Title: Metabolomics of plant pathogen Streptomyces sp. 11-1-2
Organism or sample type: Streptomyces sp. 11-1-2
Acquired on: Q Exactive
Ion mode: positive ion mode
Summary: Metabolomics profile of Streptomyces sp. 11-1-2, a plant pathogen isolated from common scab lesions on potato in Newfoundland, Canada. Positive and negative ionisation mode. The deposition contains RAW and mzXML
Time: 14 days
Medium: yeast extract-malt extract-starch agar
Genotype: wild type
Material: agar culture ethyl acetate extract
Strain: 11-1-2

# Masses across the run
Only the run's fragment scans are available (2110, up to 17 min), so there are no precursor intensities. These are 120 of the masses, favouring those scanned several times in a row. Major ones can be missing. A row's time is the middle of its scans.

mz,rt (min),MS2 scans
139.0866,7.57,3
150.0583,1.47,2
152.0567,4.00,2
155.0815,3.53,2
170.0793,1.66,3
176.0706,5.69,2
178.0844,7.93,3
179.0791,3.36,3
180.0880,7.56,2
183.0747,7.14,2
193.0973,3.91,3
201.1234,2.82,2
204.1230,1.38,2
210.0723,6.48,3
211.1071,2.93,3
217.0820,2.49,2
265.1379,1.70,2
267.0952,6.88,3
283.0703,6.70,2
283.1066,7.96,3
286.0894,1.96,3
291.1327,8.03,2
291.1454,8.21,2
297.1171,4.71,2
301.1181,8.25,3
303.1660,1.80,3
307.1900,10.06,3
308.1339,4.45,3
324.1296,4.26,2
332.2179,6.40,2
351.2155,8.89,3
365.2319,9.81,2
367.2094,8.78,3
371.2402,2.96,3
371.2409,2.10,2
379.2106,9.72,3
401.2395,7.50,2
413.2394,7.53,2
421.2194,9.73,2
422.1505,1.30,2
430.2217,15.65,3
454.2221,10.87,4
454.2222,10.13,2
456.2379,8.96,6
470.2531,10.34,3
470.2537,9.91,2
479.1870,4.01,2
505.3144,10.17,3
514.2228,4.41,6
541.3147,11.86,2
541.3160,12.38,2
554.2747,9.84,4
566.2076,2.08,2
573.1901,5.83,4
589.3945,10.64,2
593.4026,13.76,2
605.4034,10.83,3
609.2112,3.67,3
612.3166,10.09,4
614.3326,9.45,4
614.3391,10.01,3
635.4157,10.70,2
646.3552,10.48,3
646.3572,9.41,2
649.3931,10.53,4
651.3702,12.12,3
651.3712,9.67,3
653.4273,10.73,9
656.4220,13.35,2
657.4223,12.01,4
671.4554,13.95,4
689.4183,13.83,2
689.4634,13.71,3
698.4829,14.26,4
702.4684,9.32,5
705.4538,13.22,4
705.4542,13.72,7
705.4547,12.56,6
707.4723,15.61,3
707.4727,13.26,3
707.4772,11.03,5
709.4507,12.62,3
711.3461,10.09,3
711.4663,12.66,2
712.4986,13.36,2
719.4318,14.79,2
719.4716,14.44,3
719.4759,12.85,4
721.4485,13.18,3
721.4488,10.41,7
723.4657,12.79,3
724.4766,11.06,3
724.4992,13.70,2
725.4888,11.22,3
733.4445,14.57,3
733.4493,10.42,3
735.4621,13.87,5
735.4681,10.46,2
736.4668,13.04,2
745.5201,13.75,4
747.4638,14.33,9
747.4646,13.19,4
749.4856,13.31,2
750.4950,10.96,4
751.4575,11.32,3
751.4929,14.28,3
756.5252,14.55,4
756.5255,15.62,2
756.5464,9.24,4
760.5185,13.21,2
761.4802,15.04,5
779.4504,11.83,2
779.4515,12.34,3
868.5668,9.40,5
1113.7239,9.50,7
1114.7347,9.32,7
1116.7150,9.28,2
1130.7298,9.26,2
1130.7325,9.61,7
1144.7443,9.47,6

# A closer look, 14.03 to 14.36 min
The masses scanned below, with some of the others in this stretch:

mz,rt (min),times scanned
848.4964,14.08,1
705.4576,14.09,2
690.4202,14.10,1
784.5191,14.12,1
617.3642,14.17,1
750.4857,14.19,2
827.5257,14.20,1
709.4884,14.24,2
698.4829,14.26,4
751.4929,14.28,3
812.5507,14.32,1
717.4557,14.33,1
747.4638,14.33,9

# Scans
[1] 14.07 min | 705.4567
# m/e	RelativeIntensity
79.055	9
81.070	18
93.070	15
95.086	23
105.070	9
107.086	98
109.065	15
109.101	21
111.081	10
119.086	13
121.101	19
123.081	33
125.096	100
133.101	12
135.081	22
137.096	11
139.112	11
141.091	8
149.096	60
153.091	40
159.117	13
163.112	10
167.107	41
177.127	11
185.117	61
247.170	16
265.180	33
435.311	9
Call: Ion formula probably C40H65O10+.
Peaks: 79.055 C6H7+; 81.070 C6H9+; 93.070 C7H9+; 95.086 C7H11+; 105.070 C8H9+; 107.086 C8H11+; 109.065 C7H9O+; 109.101 C8H13+; 111.081 C7H11O+; 119.086 C9H11+; 121.101 C9H13+; 123.081 C8H11O+; 125.096 C8H13O+; 133.101 C10H13+; 135.081 C9H11O+; 137.096 C9H13O+; 139.112 C9H15O+; 141.091 C8H13O2+; 149.096 C10H13O+; 153.091 C9H13O2+; 159.117 C12H15+; 163.112 C11H15O+; 167.107 C10H15O2+; 177.127 C12H17O+; 185.117 C10H17O3+; 247.170 C16H23O2+; 265.180 C16H25O3+; 435.311 C26H43O5+

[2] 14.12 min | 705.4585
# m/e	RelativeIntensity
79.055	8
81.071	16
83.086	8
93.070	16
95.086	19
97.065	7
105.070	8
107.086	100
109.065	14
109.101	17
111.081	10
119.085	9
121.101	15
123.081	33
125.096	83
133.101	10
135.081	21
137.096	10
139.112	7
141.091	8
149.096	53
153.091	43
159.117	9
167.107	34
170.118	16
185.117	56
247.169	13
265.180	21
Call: Ion formula probably C40H65O10+.
Peaks: 79.055 C6H7+; 81.071 C6H9+; 83.086 C6H11+; 93.070 C7H9+; 95.086 C7H11+; 97.065 C6H9O+; 105.070 C8H9+; 107.086 C8H11+; 109.065 C7H9O+; 109.101 C8H13+; 111.081 C7H11O+; 119.085 C9H11+; 121.101 C9H13+; 123.081 C8H11O+; 125.096 C8H13O+; 133.101 C10H13+; 135.081 C9H11O+; 137.096 C9H13O+; 139.112 C9H15O+; 141.091 C8H13O2+; 149.096 C10H13O+; 153.091 C9H13O2+; 159.117 C12H15+; 167.107 C10H15O2+; 185.117 C10H17O3+; 247.169 C16H23O2+; 265.180 C16H25O3+

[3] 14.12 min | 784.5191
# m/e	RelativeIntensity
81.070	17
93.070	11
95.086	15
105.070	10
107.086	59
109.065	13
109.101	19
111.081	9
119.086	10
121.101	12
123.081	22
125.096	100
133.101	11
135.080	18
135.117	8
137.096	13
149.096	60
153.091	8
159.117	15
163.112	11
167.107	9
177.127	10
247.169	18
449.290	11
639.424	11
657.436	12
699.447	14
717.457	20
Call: [M+NH4]+ of C42H70O12; a weak lead is COC1CC(CC2CCC(C)C(C(C)C(=O)O)O2)OC2(OC(C)(C3CCC(C)(C4OC(C5OC(O)(COC(C)=O)C(C)CC5C)CC4C)O3)CC2C)C1C or something close to it.
Candidates for C42H70O12 [M+NH4]+, with the chance of each: COC1CC(CC2CCC(C)C(C(C)C(=O)O)O2)OC2(OC(C)(C3CCC(C)(C4OC(C5OC(O)(COC(C)=O)C(C)CC5C)CC4C)O3)CC2C)C1C: 33%; none of these: 67%
Peaks: 81.070 C6H9+; 93.070 C7H9+; 95.086 C7H11+; 105.070 C8H9+; 107.086 C8H11+; 109.065 C7H9O+; 109.101 C8H13+; 111.081 C7H11O+; 119.086 C9H11+; 121.101 C9H13+; 123.081 C8H11O+; 125.096 C8H13O+; 133.101 C10H13+; 135.080 C9H11O+; 135.117 C10H15+; 137.096 C9H13O+; 149.096 C10H13O+; 153.091 C9H13O2+; 159.117 C12H15+; 163.112 C11H15O+; 167.107 C10H15O2+; 177.127 C12H17O+; 247.169 C16H23O2+; 449.290 C26H41O6+; 657.436 C39H61O8+; 699.447 C41H63O9+; 717.457 C41H65O10+

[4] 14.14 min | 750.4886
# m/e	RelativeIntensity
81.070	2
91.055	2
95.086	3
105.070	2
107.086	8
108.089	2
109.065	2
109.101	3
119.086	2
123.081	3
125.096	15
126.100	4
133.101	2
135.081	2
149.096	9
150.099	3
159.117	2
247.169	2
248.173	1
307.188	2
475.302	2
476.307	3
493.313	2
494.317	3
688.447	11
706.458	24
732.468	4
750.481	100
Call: Low-mass fragments fit 159.117 C12H15+, 149.096 C10H13O+, 135.081 C9H11O+, 133.101 C10H13+, 125.096 C8H13O+, 123.081 C8H11O+, 119.086 C9H11+, 109.101 C8H13+, 109.065 C7H9O+, 107.086 C8H11+, 105.070 C8H9+, 95.086 C7H11+, 91.055 C7H7+, 81.070 C6H9+.

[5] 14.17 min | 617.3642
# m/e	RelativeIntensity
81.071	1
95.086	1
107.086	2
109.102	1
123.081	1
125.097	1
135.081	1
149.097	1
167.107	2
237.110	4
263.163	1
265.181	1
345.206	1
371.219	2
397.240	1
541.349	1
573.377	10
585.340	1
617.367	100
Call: Losses from the precursor: CO2 to 573.377. Low-mass fragments fit 149.097 C10H13O+, 135.081 C9H11O+, 107.086 C8H11+.

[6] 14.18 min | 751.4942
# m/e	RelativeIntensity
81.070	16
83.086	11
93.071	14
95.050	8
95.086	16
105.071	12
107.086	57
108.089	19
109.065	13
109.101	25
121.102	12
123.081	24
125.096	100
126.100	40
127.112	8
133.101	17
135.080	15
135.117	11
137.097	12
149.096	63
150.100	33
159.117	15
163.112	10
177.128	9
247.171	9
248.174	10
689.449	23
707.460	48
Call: Tentative formulas, best first: C37H71N2O13+, score 0.25. Low-mass fragments fit 163.112 C11H15O+, 159.117 C12H15+, 149.096 C10H13O+, 137.097 C9H13O+, 135.117 C10H15+, 135.080 C9H11O+, 133.101 C10H13+, 127.112 C8H15O+, 125.096 C8H13O+, 123.081 C8H11O+, 121.102 C9H13+, 109.101 C8H13+, 107.086 C8H11+, 105.071 C8H9+, 95.050 C6H7O+, 81.070 C6H9+.

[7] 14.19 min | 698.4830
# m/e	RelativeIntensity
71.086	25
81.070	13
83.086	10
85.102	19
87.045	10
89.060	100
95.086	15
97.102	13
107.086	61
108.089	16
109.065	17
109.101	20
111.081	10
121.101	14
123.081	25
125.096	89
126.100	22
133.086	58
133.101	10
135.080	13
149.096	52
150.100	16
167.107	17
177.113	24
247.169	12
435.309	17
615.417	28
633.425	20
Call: Ion formula probably C38H68NO10+.
Peaks: 71.086 C5H11+; 81.070 C6H9+; 83.086 C6H11+; 85.102 C6H13+; 87.045 C4H7O2+; 95.086 C7H11+; 97.102 C7H13+; 107.086 C8H11+; 109.065 C7H9O+; 109.101 C8H13+; 111.081 C7H11O+; 121.101 C9H13+; 123.081 C8H11O+; 125.096 C8H13O+; 133.101 C10H13+; 135.080 C9H11O+; 149.096 C10H13O+; 167.107 C10H15O2+; 247.169 C16H23O2+; 633.425 C36H59NO8+•

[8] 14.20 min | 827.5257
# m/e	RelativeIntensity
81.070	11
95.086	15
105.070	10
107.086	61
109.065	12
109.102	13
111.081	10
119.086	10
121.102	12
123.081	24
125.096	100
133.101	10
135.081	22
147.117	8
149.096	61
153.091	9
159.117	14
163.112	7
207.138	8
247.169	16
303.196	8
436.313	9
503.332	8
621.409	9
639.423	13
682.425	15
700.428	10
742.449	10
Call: Low-mass fragments fit 163.112 C11H15O+, 159.117 C12H15+, 153.091 C9H13O2+, 149.096 C10H13O+, 147.117 C11H15+, 135.081 C9H11O+, 133.101 C10H13+, 125.096 C8H13O+, 123.081 C8H11O+, 121.102 C9H13+, 119.086 C9H11+, 111.081 C7H11O+, 109.102 C8H13+, 109.065 C7H9O+, 107.086 C8H11+, 105.070 C8H9+, 95.086 C7H11+, 81.070 C6H9+.

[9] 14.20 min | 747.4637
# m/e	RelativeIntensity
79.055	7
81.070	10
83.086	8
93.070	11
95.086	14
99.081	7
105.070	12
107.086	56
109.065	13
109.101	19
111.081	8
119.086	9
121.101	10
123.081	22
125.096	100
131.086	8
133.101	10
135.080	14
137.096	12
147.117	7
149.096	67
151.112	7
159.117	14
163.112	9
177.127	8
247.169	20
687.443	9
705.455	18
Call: [M+Na]+ of C40H68O11; a weak lead is Nigericin, COC1CC(CC2CCC(C)C(C(C)C(=O)O)O2)OC2(OC(C)(C3CCC(C)(C4OC(C5OC(O)(CO)C(C)CC5C)CC4C)O3)CC2C)C1C or something close to it. This ion alone may not settle the call.
Peaks: 79.055 C6H7+; 81.070 C6H9+; 83.086 C6H11+; 93.070 C7H9+; 95.086 C7H11+; 99.081 C6H11O+; 105.070 C8H9+; 107.086 C8H11+; 109.065 C7H9O+; 109.101 C8H13+; 111.081 C7H11O+; 119.086 C9H11+; 121.101 C9H13+; 123.081 C8H11O+; 125.096 C8H13O+; 131.086 C10H11+; 133.101 C10H13+; 135.080 C9H11O+; 137.096 C9H13O+; 147.117 C11H15+; 149.096 C10H13O+; 151.112 C10H15O+; 159.117 C12H15+; 163.112 C11H15O+; 177.127 C12H17O+; 247.169 C16H23O2+; 705.455 C38H66NaO10+ loss of C2H2O

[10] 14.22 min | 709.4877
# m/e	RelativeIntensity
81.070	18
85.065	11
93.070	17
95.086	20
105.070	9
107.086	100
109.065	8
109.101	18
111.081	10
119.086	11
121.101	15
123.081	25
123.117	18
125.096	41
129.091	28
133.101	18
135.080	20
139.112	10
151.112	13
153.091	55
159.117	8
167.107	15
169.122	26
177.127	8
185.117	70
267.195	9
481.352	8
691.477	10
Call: Likely formula C40H68O10 ([M+H]+, ion C40H69O10+).
Peaks: 81.070 C6H9+; 85.065 C5H9O+; 93.070 C7H9+; 95.086 C7H11+; 105.070 C8H9+; 107.086 C8H11+; 109.065 C7H9O+; 109.101 C8H13+; 111.081 C7H11O+; 119.086 C9H11+; 121.101 C9H13+; 123.081 C8H11O+; 123.117 C9H15+; 125.096 C8H13O+; 129.091 C7H13O2+; 133.101 C10H13+; 135.080 C9H11O+; 139.112 C9H15O+; 151.112 C10H15O+; 153.091 C9H13O2+; 159.117 C12H15+; 167.107 C10H15O2+; 169.122 C10H17O2+; 177.127 C12H17O+; 185.117 C10H17O3+; 267.195 C16H27O3+; 691.477 C40H67O9+ loss of H2O

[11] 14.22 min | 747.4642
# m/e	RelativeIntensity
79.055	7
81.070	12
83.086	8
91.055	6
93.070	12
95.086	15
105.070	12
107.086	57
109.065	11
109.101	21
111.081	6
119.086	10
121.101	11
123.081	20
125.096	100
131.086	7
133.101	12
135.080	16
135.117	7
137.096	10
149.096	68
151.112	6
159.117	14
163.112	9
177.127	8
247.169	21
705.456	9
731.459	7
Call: Likely Nigericin, COC1CC(CC2CCC(C)C(C(C)C(=O)O)O2)OC2(OC(C)(C3CCC(C)(C4OC(C5OC(O)(CO)C(C)CC5C)CC4C)O3)CC2C)C1C or a close isomer (C40H68O11, [M+Na]+). This ion alone may not settle the call.
Peaks: 79.055 C6H7+; 81.070 C6H9+; 83.086 C6H11+; 91.055 C7H7+; 93.070 C7H9+; 95.086 C7H11+; 105.070 C8H9+; 107.086 C8H11+; 109.065 C7H9O+; 109.101 C8H13+; 111.081 C7H11O+; 119.086 C9H11+; 121.101 C9H13+; 123.081 C8H11O+; 125.096 C8H13O+; 131.086 C10H11+; 133.101 C10H13+; 135.080 C9H11O+; 135.117 C10H15+; 137.096 C9H13O+; 149.096 C10H13O+; 151.112 C10H15O+; 159.117 C12H15+; 163.112 C11H15O+; 177.127 C12H17O+; 247.169 C16H23O2+; 705.456 C38H66NaO10+ loss of C2H2O

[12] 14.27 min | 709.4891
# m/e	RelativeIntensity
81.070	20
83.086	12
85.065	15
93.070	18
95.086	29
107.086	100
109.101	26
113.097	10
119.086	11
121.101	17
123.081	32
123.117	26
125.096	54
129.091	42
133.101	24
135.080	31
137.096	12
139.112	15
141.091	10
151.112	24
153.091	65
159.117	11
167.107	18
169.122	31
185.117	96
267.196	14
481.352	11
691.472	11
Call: Likely formula C40H68O10 ([M+H]+, ion C40H69O10+).
Peaks: 81.070 C6H9+; 83.086 C6H11+; 85.065 C5H9O+; 93.070 C7H9+; 95.086 C7H11+; 107.086 C8H11+; 109.101 C8H13+; 113.097 C7H13O+; 119.086 C9H11+; 121.101 C9H13+; 123.081 C8H11O+; 123.117 C9H15+; 125.096 C8H13O+; 129.091 C7H13O2+; 133.101 C10H13+; 135.080 C9H11O+; 137.096 C9H13O+; 139.112 C9H15O+; 141.091 C8H13O2+; 151.112 C10H15O+; 153.091 C9H13O2+; 159.117 C12H15+; 167.107 C10H15O2+; 169.122 C10H17O2+; 185.117 C10H17O3+; 267.196 C16H27O3+; 481.352 C28H49O6+

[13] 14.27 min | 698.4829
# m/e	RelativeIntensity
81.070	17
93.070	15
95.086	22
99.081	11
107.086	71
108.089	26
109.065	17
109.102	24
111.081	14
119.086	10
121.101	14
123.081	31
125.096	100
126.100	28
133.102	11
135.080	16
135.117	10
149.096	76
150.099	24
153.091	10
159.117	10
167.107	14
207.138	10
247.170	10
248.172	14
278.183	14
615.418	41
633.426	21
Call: Ion formula probably C38H68NO10+.
Peaks: 81.070 C6H9+; 93.070 C7H9+; 95.086 C7H11+; 99.081 C6H11O+; 107.086 C8H11+; 109.065 C7H9O+; 109.102 C8H13+; 111.081 C7H11O+; 119.086 C9H11+; 121.101 C9H13+; 123.081 C8H11O+; 125.096 C8H13O+; 133.102 C10H13+; 135.080 C9H11O+; 135.117 C10H15+; 149.096 C10H13O+; 153.091 C9H13O2+; 159.117 C12H15+; 167.107 C10H15O2+; 207.138 C13H19O2+; 247.170 C16H23O2+; 633.426 C36H59NO8+•

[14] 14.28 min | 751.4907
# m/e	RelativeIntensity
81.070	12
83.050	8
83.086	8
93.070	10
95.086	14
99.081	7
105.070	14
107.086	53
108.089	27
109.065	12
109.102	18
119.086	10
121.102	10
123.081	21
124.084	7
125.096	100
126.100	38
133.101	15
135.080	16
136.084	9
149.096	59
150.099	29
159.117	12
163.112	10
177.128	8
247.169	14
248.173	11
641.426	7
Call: Low-mass fragments fit 163.112 C11H15O+, 159.117 C12H15+, 149.096 C10H13O+, 135.080 C9H11O+, 133.101 C10H13+, 125.096 C8H13O+, 123.081 C8H11O+, 121.102 C9H13+, 119.086 C9H11+, 109.102 C8H13+, 109.065 C7H9O+, 107.086 C8H11+, 105.070 C8H9+, 99.081 C6H11O+, 95.086 C7H11+, 93.070 C7H9+, 81.070 C6H9+.

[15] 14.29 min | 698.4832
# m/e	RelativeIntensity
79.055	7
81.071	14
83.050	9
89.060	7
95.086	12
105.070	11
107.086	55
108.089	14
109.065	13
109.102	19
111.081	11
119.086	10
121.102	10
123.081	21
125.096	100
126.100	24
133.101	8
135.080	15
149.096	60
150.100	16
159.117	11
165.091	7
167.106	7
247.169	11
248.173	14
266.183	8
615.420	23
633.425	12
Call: Likely formula C38H64O10 ([M+NH4]+, ion C38H68NO10+).
Peaks: 79.055 C6H7+; 81.071 C6H9+; 83.050 C5H7O+; 95.086 C7H11+; 105.070 C8H9+; 107.086 C8H11+; 109.065 C7H9O+; 109.102 C8H13+; 111.081 C7H11O+; 119.086 C9H11+; 121.102 C9H13+; 123.081 C8H11O+; 125.096 C8H13O+; 133.101 C10H13+; 135.080 C9H11O+; 149.096 C10H13O+; 159.117 C12H15+; 165.091 C10H13O2+; 167.106 C10H15O2+; 247.169 C16H23O2+; 633.425 C36H59NO8+•

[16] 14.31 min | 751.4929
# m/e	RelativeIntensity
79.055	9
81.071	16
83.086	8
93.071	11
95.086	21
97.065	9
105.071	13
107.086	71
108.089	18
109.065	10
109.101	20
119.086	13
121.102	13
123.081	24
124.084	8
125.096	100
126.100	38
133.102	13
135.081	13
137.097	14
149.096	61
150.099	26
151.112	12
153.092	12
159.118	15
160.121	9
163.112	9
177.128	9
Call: Low-mass fragments fit 163.112 C11H15O+, 153.092 C9H13O2+, 151.112 C10H15O+, 149.096 C10H13O+, 137.097 C9H13O+, 135.081 C9H11O+, 133.102 C10H13+, 125.096 C8H13O+, 123.081 C8H11O+, 119.086 C9H11+, 109.101 C8H13+, 109.065 C7H9O+, 107.086 C8H11+, 95.086 C7H11+.

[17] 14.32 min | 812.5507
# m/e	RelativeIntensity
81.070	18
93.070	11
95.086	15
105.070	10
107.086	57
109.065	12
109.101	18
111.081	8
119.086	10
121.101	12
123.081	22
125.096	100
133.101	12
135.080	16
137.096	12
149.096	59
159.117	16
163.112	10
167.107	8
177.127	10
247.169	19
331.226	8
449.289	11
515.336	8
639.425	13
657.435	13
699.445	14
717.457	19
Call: [M+NH4]+ of C44H74O12; a weak lead is COC(=O)C(C)C1OC(CC2CC(OC)C(C)C3(O2)OC(C)(C2CCC(C)(C4OC(C5OC(COC(C)=O)(OC)C(C)CC5C)CC4C)O2)CC3C)CCC1C or something close to it.
Candidates for C44H74O12 [M+NH4]+, with the chance of each: COC(=O)C(C)C1OC(CC2CC(OC)C(C)C3(O2)OC(C)(C2CCC(C)(C4OC(C5OC(COC(C)=O)(OC)C(C)CC5C)CC4C)O2)CC3C)CCC1C: 12%; COC1CC(CC2CCC(C)C(C(C)C(=O)O)O2)OC2(OC(C)(C3CCC(C)(C4OC(C5OC(O)(COC(=O)C(C)C)C(C)CC5C)CC4C)O3)CC2C)C1C: 6%; none of these: 82%
Peaks: 81.070 C6H9+; 93.070 C7H9+; 95.086 C7H11+; 105.070 C8H9+; 107.086 C8H11+; 109.065 C7H9O+; 109.101 C8H13+; 111.081 C7H11O+; 119.086 C9H11+; 121.101 C9H13+; 123.081 C8H11O+; 125.096 C8H13O+; 133.101 C10H13+; 135.080 C9H11O+; 137.096 C9H13O+; 149.096 C10H13O+; 159.117 C12H15+; 163.112 C11H15O+; 167.107 C10H15O2+; 177.127 C12H17O+; 247.169 C16H23O2+; 331.226 C21H31O3+; 449.289 C26H41O6+; 717.457 C41H65O10+

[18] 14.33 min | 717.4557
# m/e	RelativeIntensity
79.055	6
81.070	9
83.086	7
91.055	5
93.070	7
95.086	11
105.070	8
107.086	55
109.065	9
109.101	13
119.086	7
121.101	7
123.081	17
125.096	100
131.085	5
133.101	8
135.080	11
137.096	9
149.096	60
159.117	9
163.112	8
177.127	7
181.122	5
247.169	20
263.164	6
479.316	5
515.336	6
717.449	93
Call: Tentative formulas, best first: C41H65O10+, score 0.23. Low-mass fragments fit 163.112 C11H15O+, 159.117 C12H15+, 149.096 C10H13O+, 137.096 C9H13O+, 135.080 C9H11O+, 133.101 C10H13+, 125.096 C8H13O+, 123.081 C8H11O+, 121.101 C9H13+, 119.086 C9H11+, 109.101 C8H13+, 109.065 C7H9O+, 107.086 C8H11+, 105.070 C8H9+, 95.086 C7H11+, 93.070 C7H9+, 91.055 C7H7+, 83.086 C6H11+, 81.070 C6H9+, 79.055 C6H7+.

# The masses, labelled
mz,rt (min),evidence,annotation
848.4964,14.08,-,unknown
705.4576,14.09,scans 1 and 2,tentatively C40H65O10+
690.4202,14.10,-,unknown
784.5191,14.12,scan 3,"tentatively COC1CC(CC2CCC(C)C(C(C)C(=O)O)O2)OC2(OC(C)(C3CCC(C)(C4OC(C5OC(O)(COC(C)=O)C(C)CC5C)CC4C)O3)CC2C)C1C or an isomer, C42H70O12 [M+NH4]+"
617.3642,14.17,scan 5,unknown
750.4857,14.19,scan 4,unknown
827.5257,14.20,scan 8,unknown
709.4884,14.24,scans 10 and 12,probably C40H68O10 [M+H]+
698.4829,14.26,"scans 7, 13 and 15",probably C38H64O10 [M+NH4]+
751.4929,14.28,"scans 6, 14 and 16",unknown
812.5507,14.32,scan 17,"tentatively COC(=O)C(C)C1OC(CC2CC(OC)C(C)C3(O2)OC(C)(C2CCC(C)(C4OC(C5OC(COC(C)=O)(OC)C(C)CC5C)CC4C)O2)CC3C)CCC1C or an isomer, C44H74O12 [M+NH4]+"
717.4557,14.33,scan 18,unknown
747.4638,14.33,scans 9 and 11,"likely Nigericin or an isomer, C40H68O11 [M+Na]+"